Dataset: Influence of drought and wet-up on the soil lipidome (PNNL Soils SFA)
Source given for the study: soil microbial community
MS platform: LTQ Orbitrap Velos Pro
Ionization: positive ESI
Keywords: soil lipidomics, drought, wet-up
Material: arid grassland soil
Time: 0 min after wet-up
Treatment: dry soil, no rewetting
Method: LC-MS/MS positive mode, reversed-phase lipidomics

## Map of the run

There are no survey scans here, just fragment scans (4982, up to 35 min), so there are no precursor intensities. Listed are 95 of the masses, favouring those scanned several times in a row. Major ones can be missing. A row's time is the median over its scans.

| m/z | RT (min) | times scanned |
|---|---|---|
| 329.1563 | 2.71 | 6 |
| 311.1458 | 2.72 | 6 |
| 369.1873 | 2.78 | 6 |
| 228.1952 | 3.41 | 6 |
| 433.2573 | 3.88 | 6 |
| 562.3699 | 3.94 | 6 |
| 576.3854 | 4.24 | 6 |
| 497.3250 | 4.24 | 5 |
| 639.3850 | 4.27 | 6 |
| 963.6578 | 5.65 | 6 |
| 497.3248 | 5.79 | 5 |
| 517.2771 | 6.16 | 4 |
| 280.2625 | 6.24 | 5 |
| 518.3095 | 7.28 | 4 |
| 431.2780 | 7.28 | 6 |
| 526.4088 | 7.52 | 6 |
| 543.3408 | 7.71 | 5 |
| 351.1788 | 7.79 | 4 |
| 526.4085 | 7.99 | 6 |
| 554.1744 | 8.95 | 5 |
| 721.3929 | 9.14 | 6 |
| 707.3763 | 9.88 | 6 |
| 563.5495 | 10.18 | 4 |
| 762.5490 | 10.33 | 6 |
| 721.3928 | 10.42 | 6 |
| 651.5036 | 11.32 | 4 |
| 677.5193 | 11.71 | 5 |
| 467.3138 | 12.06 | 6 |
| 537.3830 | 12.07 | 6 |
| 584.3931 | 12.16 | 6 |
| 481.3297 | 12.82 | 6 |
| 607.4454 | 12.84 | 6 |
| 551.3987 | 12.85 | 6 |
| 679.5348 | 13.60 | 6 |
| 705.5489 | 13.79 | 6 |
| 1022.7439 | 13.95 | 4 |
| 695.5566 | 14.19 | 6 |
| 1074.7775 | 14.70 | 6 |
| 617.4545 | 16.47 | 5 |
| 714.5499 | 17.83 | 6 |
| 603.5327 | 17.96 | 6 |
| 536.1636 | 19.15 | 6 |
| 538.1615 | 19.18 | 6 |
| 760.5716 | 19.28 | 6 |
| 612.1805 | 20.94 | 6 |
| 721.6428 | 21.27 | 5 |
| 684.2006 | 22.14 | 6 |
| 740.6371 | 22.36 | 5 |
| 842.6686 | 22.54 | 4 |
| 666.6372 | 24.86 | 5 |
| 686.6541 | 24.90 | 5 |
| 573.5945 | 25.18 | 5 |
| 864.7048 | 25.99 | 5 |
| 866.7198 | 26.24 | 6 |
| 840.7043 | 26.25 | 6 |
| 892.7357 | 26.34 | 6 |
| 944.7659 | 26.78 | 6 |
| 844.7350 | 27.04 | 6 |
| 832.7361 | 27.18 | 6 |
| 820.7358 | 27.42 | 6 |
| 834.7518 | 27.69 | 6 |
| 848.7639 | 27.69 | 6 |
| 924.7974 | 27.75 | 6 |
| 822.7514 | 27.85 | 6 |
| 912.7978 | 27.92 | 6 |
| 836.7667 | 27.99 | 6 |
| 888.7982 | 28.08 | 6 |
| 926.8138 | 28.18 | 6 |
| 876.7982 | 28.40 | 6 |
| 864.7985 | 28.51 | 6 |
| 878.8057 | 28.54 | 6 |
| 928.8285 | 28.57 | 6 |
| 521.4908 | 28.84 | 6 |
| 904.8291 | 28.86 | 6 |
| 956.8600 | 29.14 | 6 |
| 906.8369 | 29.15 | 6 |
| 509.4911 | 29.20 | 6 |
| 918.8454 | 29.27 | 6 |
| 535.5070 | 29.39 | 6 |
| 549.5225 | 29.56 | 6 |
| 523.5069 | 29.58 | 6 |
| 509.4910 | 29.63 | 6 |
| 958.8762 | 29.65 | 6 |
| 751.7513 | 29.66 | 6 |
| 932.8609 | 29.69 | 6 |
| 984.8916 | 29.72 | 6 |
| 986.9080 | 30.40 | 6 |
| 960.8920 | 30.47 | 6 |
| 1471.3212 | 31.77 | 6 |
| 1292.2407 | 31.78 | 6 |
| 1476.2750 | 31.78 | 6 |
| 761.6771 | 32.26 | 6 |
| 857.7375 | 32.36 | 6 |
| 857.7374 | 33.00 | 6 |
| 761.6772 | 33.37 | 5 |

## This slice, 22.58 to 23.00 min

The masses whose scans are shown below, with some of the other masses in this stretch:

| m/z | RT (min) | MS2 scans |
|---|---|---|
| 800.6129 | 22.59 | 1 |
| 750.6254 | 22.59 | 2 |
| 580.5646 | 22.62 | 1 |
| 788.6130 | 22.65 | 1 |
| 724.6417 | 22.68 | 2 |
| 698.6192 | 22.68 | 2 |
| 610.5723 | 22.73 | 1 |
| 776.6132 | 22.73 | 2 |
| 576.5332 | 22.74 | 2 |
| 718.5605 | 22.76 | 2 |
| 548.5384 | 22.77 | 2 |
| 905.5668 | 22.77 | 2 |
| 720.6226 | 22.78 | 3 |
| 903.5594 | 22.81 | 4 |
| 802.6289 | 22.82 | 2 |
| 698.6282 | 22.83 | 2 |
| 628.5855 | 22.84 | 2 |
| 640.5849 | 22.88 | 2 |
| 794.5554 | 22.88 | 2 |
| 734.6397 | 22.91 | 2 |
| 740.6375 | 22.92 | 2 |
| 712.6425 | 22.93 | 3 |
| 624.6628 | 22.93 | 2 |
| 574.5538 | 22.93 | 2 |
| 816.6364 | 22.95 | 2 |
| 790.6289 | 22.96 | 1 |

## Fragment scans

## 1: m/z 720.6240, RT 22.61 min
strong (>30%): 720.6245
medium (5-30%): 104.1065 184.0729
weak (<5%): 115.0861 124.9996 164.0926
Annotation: A weak lead: LPC O-33:0, C41H86NO6P, [M+H]+.
Peak assignments:
  m/z 720.6245 C41H87NO6P+ (precursor)
  m/z 184.0729 C5H15NO4P+
  m/z 104.1065 C5H14NO+

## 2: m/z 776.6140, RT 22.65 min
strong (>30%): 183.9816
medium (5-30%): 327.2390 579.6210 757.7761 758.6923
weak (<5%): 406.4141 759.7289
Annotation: Ion formula probably C43H87NO8P+. A better scan would help confirm this. Much of the strong signal is not assigned to this ion.

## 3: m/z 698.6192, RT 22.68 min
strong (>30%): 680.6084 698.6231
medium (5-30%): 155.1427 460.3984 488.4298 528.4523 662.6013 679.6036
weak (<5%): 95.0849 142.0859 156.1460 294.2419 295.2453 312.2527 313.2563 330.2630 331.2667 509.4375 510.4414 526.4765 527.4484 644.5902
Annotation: Likely inorganic or metal-containing ion. A better scan would help confirm this.

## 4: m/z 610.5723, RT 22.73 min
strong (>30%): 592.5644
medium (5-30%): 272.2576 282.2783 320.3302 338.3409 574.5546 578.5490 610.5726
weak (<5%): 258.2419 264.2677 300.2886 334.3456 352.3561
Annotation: Ion formula probably C38H76NO4+.
Peak assignments:
  m/z 610.5726 C38H76NO4+ (precursor)
  m/z 592.5644 C38H74NO3+
  m/z 578.5490 C37H72NO3+
  m/z 574.5546 C38H72NO2+
  m/z 352.3561 C23H46NO+
  m/z 338.3409 C22H44NO+
  m/z 320.3302 C22H42N+
  m/z 300.2886 C18H38NO2+
  m/z 282.2783 C18H36NO+
  m/z 272.2576 C16H34NO2+

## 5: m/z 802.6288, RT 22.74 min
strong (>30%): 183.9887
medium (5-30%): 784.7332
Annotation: Ion formula probably C45H89NO8P+.

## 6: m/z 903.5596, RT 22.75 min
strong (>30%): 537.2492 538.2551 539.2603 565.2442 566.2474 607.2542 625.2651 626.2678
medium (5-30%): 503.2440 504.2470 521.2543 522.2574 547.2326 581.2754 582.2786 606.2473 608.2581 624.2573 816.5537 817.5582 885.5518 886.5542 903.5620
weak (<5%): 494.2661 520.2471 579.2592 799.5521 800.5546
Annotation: Tentatively C=Cc1c(C)c2cc3nc(c4c5nc(cc6[nH]c(cc1[nH]2)c(C)c6CC)C(C)=C5C(=O)OC4(O)C(=O)OC)C(CCC(=O)OCC=C(C)CCCC(C)CCCC(C)CCCC(C)C)C3C or a related isomer (C55H74N4O7, [M+H]+). Class: Tetrapyrroles and derivatives.
Peak assignments:
  m/z 903.5620 C55H75N4O7+ (precursor)
  m/z 886.5542 C55H74N4O6+•
  m/z 885.5518 C55H73N4O6+
  m/z 817.5582 C52H73N4O4+
  m/z 816.5537 C54H74NO5+
  m/z 799.5521 C52H71N4O3+
  m/z 625.2651 C35H37N4O7+
  m/z 607.2542 C35H35N4O6+
  m/z 606.2473 C37H36NO7+
  m/z 547.2326 C33H31N4O4+
  m/z 520.2471 C34H34NO4+

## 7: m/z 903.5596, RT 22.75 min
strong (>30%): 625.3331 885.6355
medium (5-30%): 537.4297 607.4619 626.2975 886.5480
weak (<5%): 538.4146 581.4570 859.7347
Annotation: Ion formula probably C55H75N4O7+. A better scan would help confirm this.

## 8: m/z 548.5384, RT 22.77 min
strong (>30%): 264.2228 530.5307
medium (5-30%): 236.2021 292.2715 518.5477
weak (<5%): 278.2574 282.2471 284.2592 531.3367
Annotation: Ion formula probably C36H70NO2+. A better scan would help confirm this.

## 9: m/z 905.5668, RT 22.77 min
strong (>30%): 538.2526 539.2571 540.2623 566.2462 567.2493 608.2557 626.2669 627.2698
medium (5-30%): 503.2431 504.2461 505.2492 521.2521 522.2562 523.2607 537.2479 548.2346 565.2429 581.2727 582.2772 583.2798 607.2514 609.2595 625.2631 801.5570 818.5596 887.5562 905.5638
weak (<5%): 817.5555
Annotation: Tentatively C=Cc1c(C)c2cc3nc(c4c5nc(cc6[nH]c(cc1[nH]2)c(C)c6CC)C(C)=C5C(=O)OC4(O)C(=O)OC)C(CCC(=O)OCC=C(C)CCCC(C)CCCC(C)CCCC(C)C)C3C or a related isomer (C55H74N4O7, [M+H]+). What was isolated is the M+2 isotope of that ion.

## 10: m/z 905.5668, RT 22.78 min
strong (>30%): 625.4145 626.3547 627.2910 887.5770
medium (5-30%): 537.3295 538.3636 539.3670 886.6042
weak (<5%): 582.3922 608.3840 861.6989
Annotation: Ion formula probably C55H75N4O7+. What was isolated is the M+2 isotope of that ion.

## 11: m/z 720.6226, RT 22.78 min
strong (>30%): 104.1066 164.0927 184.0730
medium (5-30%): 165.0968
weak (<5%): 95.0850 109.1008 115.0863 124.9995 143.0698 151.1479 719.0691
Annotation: Ion formula probably C41H87NO6P+.
Peak assignments:
  m/z 184.0730 C5H15NO4P+
  m/z 104.1066 C5H14NO+

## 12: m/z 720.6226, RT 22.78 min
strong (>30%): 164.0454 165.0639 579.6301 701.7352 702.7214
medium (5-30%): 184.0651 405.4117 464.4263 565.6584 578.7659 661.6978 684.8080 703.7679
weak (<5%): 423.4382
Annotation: Ion formula probably C41H87NO6P+. A better scan would help confirm this.

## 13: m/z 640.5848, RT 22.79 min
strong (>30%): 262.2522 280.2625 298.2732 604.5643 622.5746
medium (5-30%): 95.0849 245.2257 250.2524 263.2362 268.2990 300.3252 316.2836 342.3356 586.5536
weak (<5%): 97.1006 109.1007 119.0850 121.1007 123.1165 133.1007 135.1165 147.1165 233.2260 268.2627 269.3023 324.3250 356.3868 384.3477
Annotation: A weak lead: Cer 39:1;O4, C39H77NO5, [M+H]+.
Peak assignments:
  m/z 622.5746 C39H76NO4+
  m/z 604.5643 C39H74NO3+
  m/z 586.5536 C39H72NO2+
  m/z 342.3356 C21H44NO2+
  m/z 316.2836 C18H38NO3+
  m/z 300.3252 C19H42NO+
  m/z 298.2732 C18H36NO2+
  m/z 280.2625 C18H34NO+
  m/z 268.2990 C18H38N+
  m/z 263.2362 C18H31O+
  m/z 262.2522 C18H32N+
  m/z 250.2524 C17H32N+
  m/z 245.2257 C18H29+
  m/z 133.1007 C10H13+
  m/z 121.1007 C9H13+
  m/z 119.0850 C9H11+
  m/z 109.1007 C8H13+
  m/z 95.0849 C7H11+

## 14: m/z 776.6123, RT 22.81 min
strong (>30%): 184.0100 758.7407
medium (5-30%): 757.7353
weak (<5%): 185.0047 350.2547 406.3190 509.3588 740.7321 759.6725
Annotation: Ion formula probably C43H87NO8P+. A better scan would help confirm this.

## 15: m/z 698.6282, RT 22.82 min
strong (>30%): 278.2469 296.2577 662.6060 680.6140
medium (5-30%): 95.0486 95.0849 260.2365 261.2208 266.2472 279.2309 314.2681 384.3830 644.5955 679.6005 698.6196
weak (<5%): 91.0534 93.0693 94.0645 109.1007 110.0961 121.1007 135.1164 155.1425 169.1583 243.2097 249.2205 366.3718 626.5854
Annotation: Ion C42H84NO6+, likely [M+H]+ of C42H83NO6; structure open.
Peak assignments:
  m/z 698.6196 C42H84NO6+ (precursor)
  m/z 680.6140 C42H82NO5+
  m/z 662.6060 C42H80NO4+
  m/z 644.5955 C42H78NO3+
  m/z 626.5854 C42H76NO2+
  m/z 384.3830 C24H50NO2+
  m/z 314.2681 C18H36NO3+
  m/z 296.2577 C18H34NO2+
  m/z 279.2309 C18H31O2+
  m/z 278.2469 C18H32NO+
  m/z 266.2472 C17H32NO+
  m/z 261.2208 C18H29O+
  m/z 260.2365 C18H30N+
  m/z 249.2205 C17H29O+
  m/z 243.2097 C18H27+
  m/z 155.1425 C10H19O+
  m/z 95.0849 C7H11+
  m/z 95.0486 C6H7O+

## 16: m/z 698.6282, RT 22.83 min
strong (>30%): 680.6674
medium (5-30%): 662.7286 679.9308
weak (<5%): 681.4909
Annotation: Composition C42H84NO6+; not identified further. A better scan would help confirm this. Much of the strong signal is not assigned to this ion.

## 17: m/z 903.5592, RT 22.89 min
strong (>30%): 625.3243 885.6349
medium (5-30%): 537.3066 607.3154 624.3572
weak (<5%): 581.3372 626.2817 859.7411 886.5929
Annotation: Tentatively C=Cc1c(C)c2cc3nc(c4c5nc(cc6[nH]c(cc1[nH]2)c(C)c6CC)C(C)=C5C(=O)OC4(O)C(=O)OC)C(CCC(=O)OCC=C(C)CCCC(C)CCCC(C)CCCC(C)C)C3C or a related isomer (C55H74N4O7, [M+H]+). A better scan would help confirm this.
Peak assignments:
  m/z 625.3243 C38H45N2O6+
  m/z 624.3572 C42H46N3O2+
  m/z 607.3154 C38H43N2O5+
  m/z 537.3066 C30H41N4O5+

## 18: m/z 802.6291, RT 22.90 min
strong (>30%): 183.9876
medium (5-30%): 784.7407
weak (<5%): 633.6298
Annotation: Ion formula probably C45H89NO8P+.

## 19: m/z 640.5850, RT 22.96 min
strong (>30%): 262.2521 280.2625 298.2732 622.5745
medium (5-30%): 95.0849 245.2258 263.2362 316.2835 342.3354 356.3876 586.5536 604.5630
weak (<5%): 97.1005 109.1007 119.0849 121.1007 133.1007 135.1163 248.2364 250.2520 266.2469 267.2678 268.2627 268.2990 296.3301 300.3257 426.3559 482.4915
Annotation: A weak lead: Cer 39:1;O4, C39H77NO5, [M+H]+.
Peak assignments:
  m/z 622.5745 C39H76NO4+
  m/z 604.5630 C39H74NO3+
  m/z 586.5536 C39H72NO2+
  m/z 356.3876 C23H50NO+
  m/z 342.3354 C21H44NO2+
  m/z 316.2835 C18H38NO3+
  m/z 300.3257 C19H42NO+
  m/z 298.2732 C18H36NO2+
  m/z 280.2625 C18H34NO+
  m/z 266.2469 C17H32NO+
  m/z 263.2362 C18H31O+
  m/z 262.2521 C18H32N+
  m/z 250.2520 C17H32N+
  m/z 248.2364 C17H30N+
  m/z 245.2258 C18H29+
  m/z 109.1007 C8H13+
  m/z 95.0849 C7H11+

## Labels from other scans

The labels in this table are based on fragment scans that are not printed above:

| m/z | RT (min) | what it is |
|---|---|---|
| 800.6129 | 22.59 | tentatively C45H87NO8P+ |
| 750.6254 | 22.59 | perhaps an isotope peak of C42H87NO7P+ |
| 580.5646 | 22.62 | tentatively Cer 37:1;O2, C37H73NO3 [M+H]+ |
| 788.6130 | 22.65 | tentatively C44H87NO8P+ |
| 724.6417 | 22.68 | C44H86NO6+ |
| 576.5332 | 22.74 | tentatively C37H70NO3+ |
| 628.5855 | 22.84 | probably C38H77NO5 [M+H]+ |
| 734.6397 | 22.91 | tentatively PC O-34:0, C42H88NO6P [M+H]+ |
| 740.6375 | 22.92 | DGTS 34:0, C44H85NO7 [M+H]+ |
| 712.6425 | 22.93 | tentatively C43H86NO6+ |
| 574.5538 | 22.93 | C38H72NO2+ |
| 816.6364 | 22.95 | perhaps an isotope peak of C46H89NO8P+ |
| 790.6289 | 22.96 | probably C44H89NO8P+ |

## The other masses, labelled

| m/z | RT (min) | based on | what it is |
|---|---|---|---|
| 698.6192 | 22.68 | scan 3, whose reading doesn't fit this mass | unassigned |
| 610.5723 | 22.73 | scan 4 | tentatively C38H76NO4+ |
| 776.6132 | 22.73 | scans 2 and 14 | tentatively C43H87NO8P+ (the spectrum may be mixed) |
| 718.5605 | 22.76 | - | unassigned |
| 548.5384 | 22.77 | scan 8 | tentatively C36H70NO2+ |
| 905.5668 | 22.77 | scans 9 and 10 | perhaps an isotope peak of C55H75N4O7+ |
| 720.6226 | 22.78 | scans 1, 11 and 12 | tentatively LPC O-33:0, C41H86NO6P [M+H]+ |
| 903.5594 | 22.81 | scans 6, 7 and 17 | tentatively C=Cc1c(C)c2cc3nc(c4c5nc(cc6[nH]c(cc1[nH]2)c(C)c6CC)C(C)=C5C(=O)OC4(O)C(=O)OC)C(CCC(=O)OCC=C(C)CCCC(C)CCCC(C)CCCC(C)C)C3C or an isomer, C55H74N4O7 [M+H]+ |
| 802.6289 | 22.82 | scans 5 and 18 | tentatively C45H89NO8P+ |
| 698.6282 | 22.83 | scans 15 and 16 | probably C42H83NO6 [M+H]+ |
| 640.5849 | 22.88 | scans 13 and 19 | tentatively Cer 39:1;O4, C39H77NO5 [M+H]+ |
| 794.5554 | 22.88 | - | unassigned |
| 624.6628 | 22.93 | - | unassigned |